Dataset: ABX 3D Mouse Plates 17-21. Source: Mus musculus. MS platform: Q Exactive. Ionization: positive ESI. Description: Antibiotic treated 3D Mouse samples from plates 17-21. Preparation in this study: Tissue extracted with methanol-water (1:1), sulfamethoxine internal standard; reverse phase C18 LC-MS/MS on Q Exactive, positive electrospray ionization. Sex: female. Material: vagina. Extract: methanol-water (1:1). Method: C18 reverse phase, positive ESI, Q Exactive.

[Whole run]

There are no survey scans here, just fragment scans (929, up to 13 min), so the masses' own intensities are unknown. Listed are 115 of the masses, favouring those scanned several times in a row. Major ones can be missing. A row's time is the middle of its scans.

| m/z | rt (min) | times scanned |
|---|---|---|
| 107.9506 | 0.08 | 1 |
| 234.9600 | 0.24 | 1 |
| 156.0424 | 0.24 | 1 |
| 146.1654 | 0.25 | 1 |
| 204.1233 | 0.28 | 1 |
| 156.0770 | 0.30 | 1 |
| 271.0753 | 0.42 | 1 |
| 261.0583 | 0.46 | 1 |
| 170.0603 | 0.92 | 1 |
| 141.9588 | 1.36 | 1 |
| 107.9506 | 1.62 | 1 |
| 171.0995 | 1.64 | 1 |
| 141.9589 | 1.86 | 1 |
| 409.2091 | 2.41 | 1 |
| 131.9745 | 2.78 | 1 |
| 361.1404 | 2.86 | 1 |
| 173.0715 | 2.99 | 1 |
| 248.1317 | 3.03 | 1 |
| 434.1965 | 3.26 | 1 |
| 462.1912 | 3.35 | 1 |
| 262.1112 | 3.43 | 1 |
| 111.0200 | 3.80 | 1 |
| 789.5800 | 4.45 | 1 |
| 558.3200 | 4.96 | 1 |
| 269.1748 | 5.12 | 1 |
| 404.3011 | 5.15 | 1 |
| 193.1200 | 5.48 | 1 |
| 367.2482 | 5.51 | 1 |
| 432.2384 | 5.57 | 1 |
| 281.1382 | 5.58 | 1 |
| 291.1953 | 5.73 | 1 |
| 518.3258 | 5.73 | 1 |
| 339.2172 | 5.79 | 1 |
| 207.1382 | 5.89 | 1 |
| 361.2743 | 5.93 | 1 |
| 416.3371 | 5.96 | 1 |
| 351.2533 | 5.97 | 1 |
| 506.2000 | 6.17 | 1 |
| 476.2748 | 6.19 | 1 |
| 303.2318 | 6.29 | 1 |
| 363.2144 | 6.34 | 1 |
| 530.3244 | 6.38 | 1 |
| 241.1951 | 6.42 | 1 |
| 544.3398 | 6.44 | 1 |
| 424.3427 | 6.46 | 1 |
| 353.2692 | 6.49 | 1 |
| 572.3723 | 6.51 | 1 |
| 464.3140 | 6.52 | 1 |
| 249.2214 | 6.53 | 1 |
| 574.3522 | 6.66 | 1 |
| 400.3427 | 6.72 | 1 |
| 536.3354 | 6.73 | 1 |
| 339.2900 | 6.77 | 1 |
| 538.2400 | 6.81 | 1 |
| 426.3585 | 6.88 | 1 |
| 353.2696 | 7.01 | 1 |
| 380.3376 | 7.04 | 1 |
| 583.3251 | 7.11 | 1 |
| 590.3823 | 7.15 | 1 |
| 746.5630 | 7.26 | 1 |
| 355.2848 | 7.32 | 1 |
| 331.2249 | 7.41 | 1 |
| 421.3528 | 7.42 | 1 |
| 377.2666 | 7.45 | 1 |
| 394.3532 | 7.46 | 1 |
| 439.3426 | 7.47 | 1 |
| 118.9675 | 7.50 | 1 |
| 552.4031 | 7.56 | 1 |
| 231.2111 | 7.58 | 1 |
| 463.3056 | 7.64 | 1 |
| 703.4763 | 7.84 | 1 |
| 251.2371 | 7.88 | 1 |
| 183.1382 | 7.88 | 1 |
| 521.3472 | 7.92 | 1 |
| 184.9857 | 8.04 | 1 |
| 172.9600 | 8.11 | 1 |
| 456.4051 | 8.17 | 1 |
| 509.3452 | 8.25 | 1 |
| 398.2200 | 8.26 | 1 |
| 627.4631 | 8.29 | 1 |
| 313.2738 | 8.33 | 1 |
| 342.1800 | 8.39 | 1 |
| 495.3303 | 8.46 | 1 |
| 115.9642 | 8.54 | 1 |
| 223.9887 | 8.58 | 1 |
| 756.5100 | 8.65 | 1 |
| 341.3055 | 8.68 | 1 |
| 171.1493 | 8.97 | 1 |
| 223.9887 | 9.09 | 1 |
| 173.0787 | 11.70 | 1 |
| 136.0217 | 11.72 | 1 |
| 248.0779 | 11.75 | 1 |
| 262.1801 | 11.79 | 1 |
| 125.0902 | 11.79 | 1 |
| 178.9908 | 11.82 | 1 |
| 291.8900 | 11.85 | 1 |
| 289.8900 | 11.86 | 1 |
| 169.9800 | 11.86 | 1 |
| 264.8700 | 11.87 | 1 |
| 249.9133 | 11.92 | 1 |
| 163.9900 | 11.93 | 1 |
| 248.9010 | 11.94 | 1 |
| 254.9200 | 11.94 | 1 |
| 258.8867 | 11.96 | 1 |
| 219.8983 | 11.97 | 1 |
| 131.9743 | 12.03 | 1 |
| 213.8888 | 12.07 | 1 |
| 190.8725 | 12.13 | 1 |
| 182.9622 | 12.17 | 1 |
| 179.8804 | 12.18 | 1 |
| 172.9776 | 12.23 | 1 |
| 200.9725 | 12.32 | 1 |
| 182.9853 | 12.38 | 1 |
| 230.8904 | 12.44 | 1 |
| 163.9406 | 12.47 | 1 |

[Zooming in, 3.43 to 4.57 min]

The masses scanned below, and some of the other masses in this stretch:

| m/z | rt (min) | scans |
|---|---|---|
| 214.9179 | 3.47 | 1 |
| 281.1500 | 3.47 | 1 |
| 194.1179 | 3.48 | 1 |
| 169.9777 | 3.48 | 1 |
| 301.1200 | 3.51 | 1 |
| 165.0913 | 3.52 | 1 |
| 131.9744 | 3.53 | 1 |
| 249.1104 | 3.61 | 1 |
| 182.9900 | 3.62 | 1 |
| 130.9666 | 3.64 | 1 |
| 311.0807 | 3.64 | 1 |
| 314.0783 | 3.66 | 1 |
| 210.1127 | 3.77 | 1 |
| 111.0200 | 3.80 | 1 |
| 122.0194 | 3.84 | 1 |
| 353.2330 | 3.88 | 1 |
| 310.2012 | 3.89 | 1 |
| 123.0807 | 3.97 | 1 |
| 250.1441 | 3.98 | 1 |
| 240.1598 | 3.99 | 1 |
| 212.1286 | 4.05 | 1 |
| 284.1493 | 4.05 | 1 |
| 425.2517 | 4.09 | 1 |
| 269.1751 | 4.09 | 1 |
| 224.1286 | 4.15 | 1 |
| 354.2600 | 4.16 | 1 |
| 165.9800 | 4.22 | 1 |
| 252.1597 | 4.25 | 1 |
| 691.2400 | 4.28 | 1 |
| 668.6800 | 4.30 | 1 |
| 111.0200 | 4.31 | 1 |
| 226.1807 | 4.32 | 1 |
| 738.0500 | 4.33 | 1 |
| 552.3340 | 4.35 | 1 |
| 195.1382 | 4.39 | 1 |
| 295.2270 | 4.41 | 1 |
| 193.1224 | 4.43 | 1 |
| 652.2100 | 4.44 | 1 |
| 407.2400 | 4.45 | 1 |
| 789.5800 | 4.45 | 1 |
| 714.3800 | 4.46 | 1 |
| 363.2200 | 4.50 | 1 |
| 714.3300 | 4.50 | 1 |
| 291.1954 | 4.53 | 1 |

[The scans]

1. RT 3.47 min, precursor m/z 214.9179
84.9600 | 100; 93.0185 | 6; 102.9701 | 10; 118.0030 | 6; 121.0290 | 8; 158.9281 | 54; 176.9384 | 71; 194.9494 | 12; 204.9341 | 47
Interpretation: Reads as inorganic or metal-containing ion. Confidence 0.80.

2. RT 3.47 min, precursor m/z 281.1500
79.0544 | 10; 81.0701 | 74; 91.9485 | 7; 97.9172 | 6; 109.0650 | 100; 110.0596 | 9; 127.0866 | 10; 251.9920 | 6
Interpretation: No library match. Tentative formulas, best first: C14H21N2O4+, score 0.85. If right, neutral C14H20N2O4, [M+H]+. If C14H21N2O4+: peaks explained: 127.0866 C6H11N2O+, 110.0596 C6H8NO+, 109.0650 C7H9O+, 81.0701 C6H9+, 79.0544 C6H7+.

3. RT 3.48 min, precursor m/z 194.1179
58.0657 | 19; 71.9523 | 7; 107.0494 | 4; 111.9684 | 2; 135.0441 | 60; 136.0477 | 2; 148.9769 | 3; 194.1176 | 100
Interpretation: Ion formula C11H16NO2+; adduct and structure open. This scan alone may not settle the call. Confidence 0.98.
Chance of each structure for C11H16NO2 [M]+:
  (4-carboxyphenyl)methyl-trimethylazanium, C[N+](C)(C)Cc1ccc(C(=O)O)cc1: 34%
  other: 66%
Assigned peaks:
  194.1176 = C11H16NO2+ (precursor)
  135.0441 = C8H7O2+ (loss of C3H9N)
  107.0494 = C7H7O+ (loss of C4H9NO)
  58.0657 = C3H8N+ (loss of C8H8O2)

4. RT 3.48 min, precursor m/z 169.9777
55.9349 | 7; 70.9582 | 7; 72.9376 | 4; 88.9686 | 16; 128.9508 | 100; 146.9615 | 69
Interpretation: Reads as inorganic or metal-containing ion. Confidence 0.80.

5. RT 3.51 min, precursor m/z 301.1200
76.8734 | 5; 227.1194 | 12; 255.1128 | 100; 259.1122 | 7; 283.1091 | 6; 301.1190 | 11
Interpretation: Ion C16H17N2O4+, likely [M+H]+ of C16H16N2O4; structure open. Confidence 0.94.
Assigned peaks:
  301.1190 = C16H17N2O4+ (precursor)
  283.1091 = C16H15N2O3+ (loss of H2O)
  255.1128 = C15H15N2O2+ (loss of CH2O2)

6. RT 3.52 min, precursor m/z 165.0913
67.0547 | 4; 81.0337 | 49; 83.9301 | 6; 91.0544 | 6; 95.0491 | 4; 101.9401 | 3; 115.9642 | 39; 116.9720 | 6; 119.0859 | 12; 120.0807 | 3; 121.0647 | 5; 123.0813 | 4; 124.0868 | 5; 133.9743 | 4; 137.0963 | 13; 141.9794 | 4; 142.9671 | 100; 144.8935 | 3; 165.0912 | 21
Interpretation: Ion formula C10H13O2+; adduct and structure open. Much of the strong signal is not assigned to this ion.

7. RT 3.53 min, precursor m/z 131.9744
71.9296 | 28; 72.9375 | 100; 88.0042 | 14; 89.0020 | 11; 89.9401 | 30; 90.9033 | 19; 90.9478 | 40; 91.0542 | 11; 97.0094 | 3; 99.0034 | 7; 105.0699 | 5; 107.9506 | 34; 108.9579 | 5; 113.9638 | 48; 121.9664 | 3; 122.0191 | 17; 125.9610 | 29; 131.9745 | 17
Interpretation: Reads as inorganic or metal-containing ion. Confidence 0.80.

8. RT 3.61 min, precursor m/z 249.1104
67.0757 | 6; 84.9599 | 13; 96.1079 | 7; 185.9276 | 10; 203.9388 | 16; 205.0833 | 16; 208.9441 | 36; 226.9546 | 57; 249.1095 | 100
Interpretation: Reads as inorganic or metal-containing ion. Confidence 0.80.

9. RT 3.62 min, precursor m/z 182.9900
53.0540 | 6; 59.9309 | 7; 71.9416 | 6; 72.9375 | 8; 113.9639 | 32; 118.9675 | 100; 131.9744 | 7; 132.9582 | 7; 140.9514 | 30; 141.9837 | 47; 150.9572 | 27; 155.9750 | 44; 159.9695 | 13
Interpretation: Reads as inorganic or metal-containing ion. Confidence 0.80.

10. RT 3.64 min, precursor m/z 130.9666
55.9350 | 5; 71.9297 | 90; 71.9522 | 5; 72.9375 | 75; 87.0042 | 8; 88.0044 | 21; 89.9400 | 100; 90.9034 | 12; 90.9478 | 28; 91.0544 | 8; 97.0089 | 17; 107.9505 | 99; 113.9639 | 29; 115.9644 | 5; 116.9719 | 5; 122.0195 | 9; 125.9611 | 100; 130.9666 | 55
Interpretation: Likely iron adduct ion: FeC2H5NO2+. Confidence 0.97.

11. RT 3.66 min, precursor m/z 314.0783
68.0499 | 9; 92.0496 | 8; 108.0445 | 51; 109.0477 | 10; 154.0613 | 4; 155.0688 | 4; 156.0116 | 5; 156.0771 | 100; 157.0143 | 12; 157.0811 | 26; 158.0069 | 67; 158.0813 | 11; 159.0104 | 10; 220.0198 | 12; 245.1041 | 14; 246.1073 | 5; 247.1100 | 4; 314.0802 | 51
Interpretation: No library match. No confident formula. Fragments with one fitting formula: 158.0813 C7H12NO3+, 156.0771 C6H10N3O2+, 108.0445 C6H6NO+, 92.0496 C6H6N+, 68.0499 C4H6N+.

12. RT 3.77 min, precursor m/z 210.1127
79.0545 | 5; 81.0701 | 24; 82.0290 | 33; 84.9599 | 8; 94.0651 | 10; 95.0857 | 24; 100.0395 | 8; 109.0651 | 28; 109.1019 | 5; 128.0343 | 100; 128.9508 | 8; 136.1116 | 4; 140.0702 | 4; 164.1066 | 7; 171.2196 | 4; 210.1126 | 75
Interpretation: Ion formula C11H16NO3+; adduct and structure open. Confidence 0.99. Likely class: Carboxylic acids and derivatives.
Assigned peaks:
  210.1126 = C11H16NO3+ (precursor)
  164.1066 = C10H14NO+ (loss of CH2O2)
  136.1116 = C9H14N+ (loss of C2H2O3)
  128.0343 = C5H6NO3+ (loss of C6H10)
  109.1019 = C8H13+ (loss of C3H3NO3)
  109.0651 = C7H9O+ (loss of C4H7NO2)
  100.0395 = C4H6NO2+ (loss of C7H10O)
  95.0857 = C7H11+ (loss of C4H5NO3)
  94.0651 = C6H8N+ (loss of C5H8O3)
  82.0290 = C4H4NO+ (loss of C7H12O2)
  81.0701 = C6H9+ (loss of C5H7NO3)
  79.0545 = C6H7+ (loss of C5H9NO3)

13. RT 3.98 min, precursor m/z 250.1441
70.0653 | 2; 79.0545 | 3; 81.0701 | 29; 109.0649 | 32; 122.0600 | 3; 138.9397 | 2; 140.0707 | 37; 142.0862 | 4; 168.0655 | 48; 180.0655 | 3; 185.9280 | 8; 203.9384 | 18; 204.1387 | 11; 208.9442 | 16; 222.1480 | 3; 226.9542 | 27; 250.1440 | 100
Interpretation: Ion formula C14H20NO3+; adduct and structure open. Confidence 1.00.
Assigned peaks:
  250.1440 = C14H20NO3+ (precursor)
  204.1387 = C13H18NO+ (loss of CH2O2)
  180.0655 = C9H10NO3+ (loss of C5H10)
  168.0655 = C8H10NO3+ (loss of C6H10)
  142.0862 = C7H12NO2+ (loss of C7H8O)
  140.0707 = C7H10NO2+ (loss of C7H10O)
  122.0600 = C7H8NO+ (loss of C7H12O2)
  109.0649 = C7H9O+ (loss of C7H11NO2)
  81.0701 = C6H9+ (loss of C8H11NO3)
  79.0545 = C6H7+ (loss of C8H13NO3)
  70.0653 = C4H8N+ (loss of C10H12O3)

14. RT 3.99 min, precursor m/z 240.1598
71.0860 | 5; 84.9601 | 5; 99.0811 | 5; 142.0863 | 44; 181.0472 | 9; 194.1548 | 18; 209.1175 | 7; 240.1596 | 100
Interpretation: Ion C13H22NO3+, likely [M+H]+ of C13H21NO3; structure open. Confidence 0.70. Likely class: Carboxylic acids and derivatives.
Assigned peaks:
  240.1596 = C13H22NO3+ (precursor)
  209.1175 = C12H17O3+ (loss of CH5N)
  194.1548 = C12H20NO+ (loss of CH2O2)
  142.0863 = C7H12NO2+ (loss of C6H10O)
  99.0811 = C6H11O+ (loss of C7H11NO2)
  71.0860 = C5H11+ (loss of C8H11NO3)

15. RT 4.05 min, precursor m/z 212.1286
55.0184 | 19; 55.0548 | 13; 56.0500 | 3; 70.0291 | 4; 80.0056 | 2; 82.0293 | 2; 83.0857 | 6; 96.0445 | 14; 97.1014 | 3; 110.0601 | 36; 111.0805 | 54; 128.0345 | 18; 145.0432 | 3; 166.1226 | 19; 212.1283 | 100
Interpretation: Ion formula C11H18NO3+; adduct and structure open. Confidence 0.99. Likely class: Carboxylic acids and derivatives.
Assigned peaks:
  212.1283 = C11H18NO3+ (precursor)
  166.1226 = C10H16NO+ (loss of CH2O2)
  128.0345 = C5H6NO3+ (loss of C6H12)
  111.0805 = C7H11O+ (loss of C4H7NO2)
  110.0601 = C6H8NO+ (loss of C5H10O2)
  97.1014 = C7H13+ (loss of C4H5NO3)
  96.0445 = C5H6NO+ (loss of C6H12O2)
  83.0857 = C6H11+ (loss of C5H7NO3)
  82.0293 = C4H4NO+ (loss of C7H14O2)
  70.0291 = C3H4NO+ (loss of C8H14O2)
  56.0500 = C3H6N+ (loss of C8H12O3)
  55.0548 = C4H7+ (loss of C7H11NO3)
  55.0184 = C3H3O+ (loss of C8H15NO2)

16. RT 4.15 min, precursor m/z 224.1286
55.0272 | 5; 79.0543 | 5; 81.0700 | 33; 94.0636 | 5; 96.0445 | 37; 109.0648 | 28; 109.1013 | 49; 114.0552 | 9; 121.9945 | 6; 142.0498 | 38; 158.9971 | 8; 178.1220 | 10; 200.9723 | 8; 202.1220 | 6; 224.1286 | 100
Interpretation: Ion formula C12H18NO3+; adduct and structure open. Confidence 0.98.
Assigned peaks:
  224.1286 = C12H18NO3+ (precursor)
  178.1220 = C11H16NO+ (loss of CH2O2)
  142.0498 = C6H8NO3+ (loss of C6H10)
  114.0552 = C5H8NO2+ (loss of C7H10O)
  109.1013 = C8H13+ (loss of C4H5NO3)
  109.0648 = C7H9O+ (loss of C5H9NO2)
  96.0445 = C5H6NO+ (loss of C7H12O2)
  81.0700 = C6H9+ (loss of C6H9NO3)
  79.0543 = C6H7+ (loss of C6H11NO3)

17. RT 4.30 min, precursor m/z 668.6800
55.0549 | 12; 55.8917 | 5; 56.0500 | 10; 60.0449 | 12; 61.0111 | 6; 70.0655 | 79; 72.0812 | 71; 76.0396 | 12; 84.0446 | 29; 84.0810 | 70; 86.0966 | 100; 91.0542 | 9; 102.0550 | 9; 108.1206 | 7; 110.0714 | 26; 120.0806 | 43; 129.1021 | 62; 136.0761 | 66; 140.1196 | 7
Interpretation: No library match. No confident formula. Fragments with one fitting formula: 136.0761 C8H10NO+, 120.0806 C8H10N+, 110.0714 C5H8N3+, 102.0550 C4H8NO2+, 91.0542 C7H7+, 86.0966 C5H12N+, 84.0810 C5H10N+, 84.0446 C4H6NO+, 76.0396 C2H6NO2+, 72.0812 C4H10N+, 70.0655 C4H8N+, 60.0449 C2H6NO+, 56.0500 C3H6N+, 55.0549 C4H7+. Possible markers: 136.0761 (tyrosine immonium), 120.0806 (phenylalanine immonium), 110.0714 (histidine immonium).

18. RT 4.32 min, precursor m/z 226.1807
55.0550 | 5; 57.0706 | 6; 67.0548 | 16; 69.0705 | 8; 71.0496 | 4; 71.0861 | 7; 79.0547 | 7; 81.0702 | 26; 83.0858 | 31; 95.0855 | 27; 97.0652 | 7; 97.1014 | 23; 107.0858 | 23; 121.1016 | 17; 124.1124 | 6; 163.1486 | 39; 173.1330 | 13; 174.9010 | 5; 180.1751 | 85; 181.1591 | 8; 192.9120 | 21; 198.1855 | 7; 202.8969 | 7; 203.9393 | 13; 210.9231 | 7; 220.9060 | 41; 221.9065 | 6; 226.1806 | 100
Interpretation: Ion formula C13H24NO2+; adduct and structure open. Confidence 1.00.
Assigned peaks:
  226.1806 = C13H24NO2+ (precursor)
  198.1855 = C12H24NO+ (loss of CO)
  181.1591 = C12H21O+ (loss of CH3NO)
  180.1751 = C12H22N+ (loss of CH2O2)
  173.1330 = C13H17+ (loss of 2 H2O + NH3)
  163.1486 = C12H19+ (loss of CH5NO2)
  124.1124 = C8H14N+ (loss of C5H10O2)
  121.1016 = C9H13+ (loss of C4H11NO2)
  107.0858 = C8H11+ (loss of C5H13NO2)
  97.1014 = C7H13+ (loss of C6H11NO2)
  97.0652 = C6H9O+ (loss of C7H15NO)
  95.0855 = C7H11+ (loss of C6H13NO2)
  83.0858 = C6H11+ (loss of C7H13NO2)
  81.0702 = C6H9+ (loss of C7H15NO2)
  79.0547 = C6H7+ (loss of C7H17NO2)
  71.0861 = C5H11+ (loss of C8H13NO2)
  71.0496 = C4H7O+ (loss of C9H17NO)
  69.0705 = C5H9+ (loss of C8H15NO2)
  67.0548 = C5H7+ (loss of C8H17NO2)
  57.0706 = C4H9+ (loss of C9H15NO2)
  55.0550 = C4H7+ (loss of C9H17NO2)

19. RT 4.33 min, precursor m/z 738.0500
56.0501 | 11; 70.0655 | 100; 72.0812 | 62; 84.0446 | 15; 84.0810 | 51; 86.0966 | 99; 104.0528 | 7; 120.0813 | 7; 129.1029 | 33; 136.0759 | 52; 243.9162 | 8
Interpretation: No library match. No confident formula. Fragments with one fitting formula: 136.0759 C8H10NO+, 129.1029 C6H13N2O+, 120.0813 C8H10N+, 86.0966 C5H12N+, 84.0810 C5H10N+, 84.0446 C4H6NO+, 72.0812 C4H10N+, 70.0655 C4H8N+, 56.0501 C3H6N+. Possible markers: 136.0759 (tyrosine immonium), 86.0966 (leucine or isoleucine immonium), 84.0810 (lysine or pipecolate immonium).

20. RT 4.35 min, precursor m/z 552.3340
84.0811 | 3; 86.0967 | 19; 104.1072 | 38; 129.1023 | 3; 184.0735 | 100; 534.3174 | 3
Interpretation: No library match. No confident formula. Fragments with one fitting formula: 104.1072 C5H14NO+, 86.0967 C5H12N+. Possible markers: 104.1072 (choline).

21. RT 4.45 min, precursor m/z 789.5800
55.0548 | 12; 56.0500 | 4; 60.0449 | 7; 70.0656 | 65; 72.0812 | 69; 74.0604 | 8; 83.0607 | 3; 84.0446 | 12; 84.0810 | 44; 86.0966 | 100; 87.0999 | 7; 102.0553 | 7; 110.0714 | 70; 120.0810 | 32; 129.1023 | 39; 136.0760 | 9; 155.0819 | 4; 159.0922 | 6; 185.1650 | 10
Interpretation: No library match. No confident formula. Fragments with one fitting formula: 159.0922 C10H11N2+, 136.0760 C8H10NO+, 129.1023 C6H13N2O+, 120.0810 C8H10N+, 110.0714 C5H8N3+, 102.0553 C4H8NO2+, 86.0966 C5H12N+, 84.0810 C5H10N+, 84.0446 C4H6NO+, 74.0604 C3H8NO+, 72.0812 C4H10N+, 70.0656 C4H8N+, 60.0449 C2H6NO+, 55.0548 C4H7+. Possible markers: 120.0810 (phenylalanine immonium), 110.0714 (histidine immonium), 86.0966 (leucine or isoleucine immonium).

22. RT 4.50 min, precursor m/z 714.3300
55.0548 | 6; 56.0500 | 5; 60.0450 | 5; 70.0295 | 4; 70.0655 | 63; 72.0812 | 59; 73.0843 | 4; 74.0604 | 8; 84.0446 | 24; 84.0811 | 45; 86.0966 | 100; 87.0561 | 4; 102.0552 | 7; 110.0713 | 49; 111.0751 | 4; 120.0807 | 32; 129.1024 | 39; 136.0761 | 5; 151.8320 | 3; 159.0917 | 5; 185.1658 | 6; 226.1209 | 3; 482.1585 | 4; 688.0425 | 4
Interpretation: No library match. Tentative formulas, best first: C29H52N3O17+, score 0.10. Fragments with one fitting formula: 136.0761 C8H10NO+, 129.1024 C6H13N2O+, 120.0807 C8H10N+, 110.0713 C5H8N3+, 102.0552 C4H8NO2+, 86.0966 C5H12N+, 84.0811 C5H10N+, 84.0446 C4H6NO+, 74.0604 C3H8NO+, 72.0812 C4H10N+, 70.0655 C4H8N+, 56.0500 C3H6N+, 55.0548 C4H7+. Possible markers: 120.0807 (phenylalanine immonium), 110.0713 (histidine immonium), 86.0966 (leucine or isoleucine immonium).

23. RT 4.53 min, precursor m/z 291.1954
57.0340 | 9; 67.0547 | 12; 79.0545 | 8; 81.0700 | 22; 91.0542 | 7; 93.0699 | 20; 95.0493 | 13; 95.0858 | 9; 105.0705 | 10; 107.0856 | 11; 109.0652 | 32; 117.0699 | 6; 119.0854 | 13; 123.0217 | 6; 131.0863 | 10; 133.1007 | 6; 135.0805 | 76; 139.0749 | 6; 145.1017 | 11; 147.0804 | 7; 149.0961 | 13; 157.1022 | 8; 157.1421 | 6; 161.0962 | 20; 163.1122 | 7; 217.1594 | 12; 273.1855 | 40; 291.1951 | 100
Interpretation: Ion formula C18H27O3+; adduct and structure open. Confidence 1.00.
Assigned peaks:
  291.1951 = C18H27O3+ (precursor)
  273.1855 = C18H25O2+ (loss of H2O)
  217.1594 = C15H21O+ (loss of C3H6O2)
  163.1122 = C11H15O+ (loss of C7H12O2)
  161.0962 = C11H13O+ (loss of C7H14O2)
  157.1022 = C12H13+ (loss of C6H14O3)
  149.0961 = C10H13O+ (loss of C8H14O2)
  147.0804 = C10H11O+ (loss of C8H16O2)
  145.1017 = C11H13+ (loss of C7H14O3)
  139.0749 = C8H11O2+ (loss of C10H16O)
  135.0805 = C9H11O+ (loss of C9H16O2)
  133.1007 = C10H13+ (loss of C8H14O3)
  131.0863 = C10H11+ (loss of C8H16O3)
  119.0854 = C9H11+ (loss of C9H16O3)
  117.0699 = C9H9+ (loss of C9H18O3)
  109.0652 = C7H9O+ (loss of C11H18O2)
  107.0856 = C8H11+ (loss of C10H16O3)
  105.0705 = C8H9+ (loss of C10H18O3)
  95.0858 = C7H11+ (loss of C11H16O3)
  95.0493 = C6H7O+ (loss of C12H20O2)
  93.0699 = C7H9+ (loss of C11H18O3)
  91.0542 = C7H7+
  81.0700 = C6H9+
  79.0545 = C6H7+
  67.0547 = C5H7+
  57.0340 = C3H5O+

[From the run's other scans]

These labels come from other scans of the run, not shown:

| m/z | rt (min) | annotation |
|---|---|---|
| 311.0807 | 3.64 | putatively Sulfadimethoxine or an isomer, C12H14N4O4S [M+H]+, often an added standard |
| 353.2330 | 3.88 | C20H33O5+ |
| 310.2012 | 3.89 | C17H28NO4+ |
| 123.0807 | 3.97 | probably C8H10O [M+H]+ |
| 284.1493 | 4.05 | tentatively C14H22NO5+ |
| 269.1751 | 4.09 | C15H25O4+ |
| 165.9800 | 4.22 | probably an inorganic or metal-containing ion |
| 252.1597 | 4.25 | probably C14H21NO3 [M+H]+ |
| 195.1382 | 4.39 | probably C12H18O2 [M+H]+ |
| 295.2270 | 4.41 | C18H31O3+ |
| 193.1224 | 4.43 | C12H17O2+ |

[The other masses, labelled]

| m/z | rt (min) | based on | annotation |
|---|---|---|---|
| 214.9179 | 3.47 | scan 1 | probably an inorganic or metal-containing ion |
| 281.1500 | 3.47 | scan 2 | unassigned |
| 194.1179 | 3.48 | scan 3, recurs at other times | probably C11H16NO2+ (perhaps background, or a peak's tail) |
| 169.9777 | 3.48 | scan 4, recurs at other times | probably an inorganic or metal-containing ion (perhaps background, or a peak's tail) |
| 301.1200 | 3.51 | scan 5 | probably C16H16N2O4 [M+H]+ |
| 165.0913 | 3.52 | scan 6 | probably C10H13O2+ (the spectrum may be mixed) |
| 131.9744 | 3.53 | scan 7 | probably an inorganic or metal-containing ion |
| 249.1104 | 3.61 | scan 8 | probably an inorganic or metal-containing ion |
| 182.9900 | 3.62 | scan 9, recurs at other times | probably an inorganic or metal-containing ion (perhaps background, or a peak's tail) |
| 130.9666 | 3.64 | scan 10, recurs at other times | probably an iron adduct ion (perhaps background, or a peak's tail) |
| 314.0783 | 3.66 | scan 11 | unassigned |
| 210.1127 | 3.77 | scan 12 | C11H16NO3+ |
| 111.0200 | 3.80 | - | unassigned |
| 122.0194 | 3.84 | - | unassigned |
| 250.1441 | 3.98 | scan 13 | C14H20NO3+ |
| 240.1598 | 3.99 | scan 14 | probably C13H21NO3 [M+H]+ |
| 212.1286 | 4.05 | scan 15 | C11H18NO3+ |
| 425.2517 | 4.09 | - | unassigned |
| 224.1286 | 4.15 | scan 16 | C12H18NO3+ |
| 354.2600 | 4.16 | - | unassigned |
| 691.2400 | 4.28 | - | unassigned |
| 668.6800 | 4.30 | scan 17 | unassigned |
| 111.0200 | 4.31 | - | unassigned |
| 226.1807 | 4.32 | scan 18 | C13H24NO2+ |
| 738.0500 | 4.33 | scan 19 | unassigned |
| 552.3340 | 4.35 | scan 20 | unassigned |
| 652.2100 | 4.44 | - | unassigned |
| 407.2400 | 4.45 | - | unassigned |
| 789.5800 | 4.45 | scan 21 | unassigned |
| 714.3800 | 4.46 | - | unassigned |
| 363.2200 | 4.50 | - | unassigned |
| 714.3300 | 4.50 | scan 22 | unassigned |
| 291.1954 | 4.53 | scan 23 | C18H27O3+ |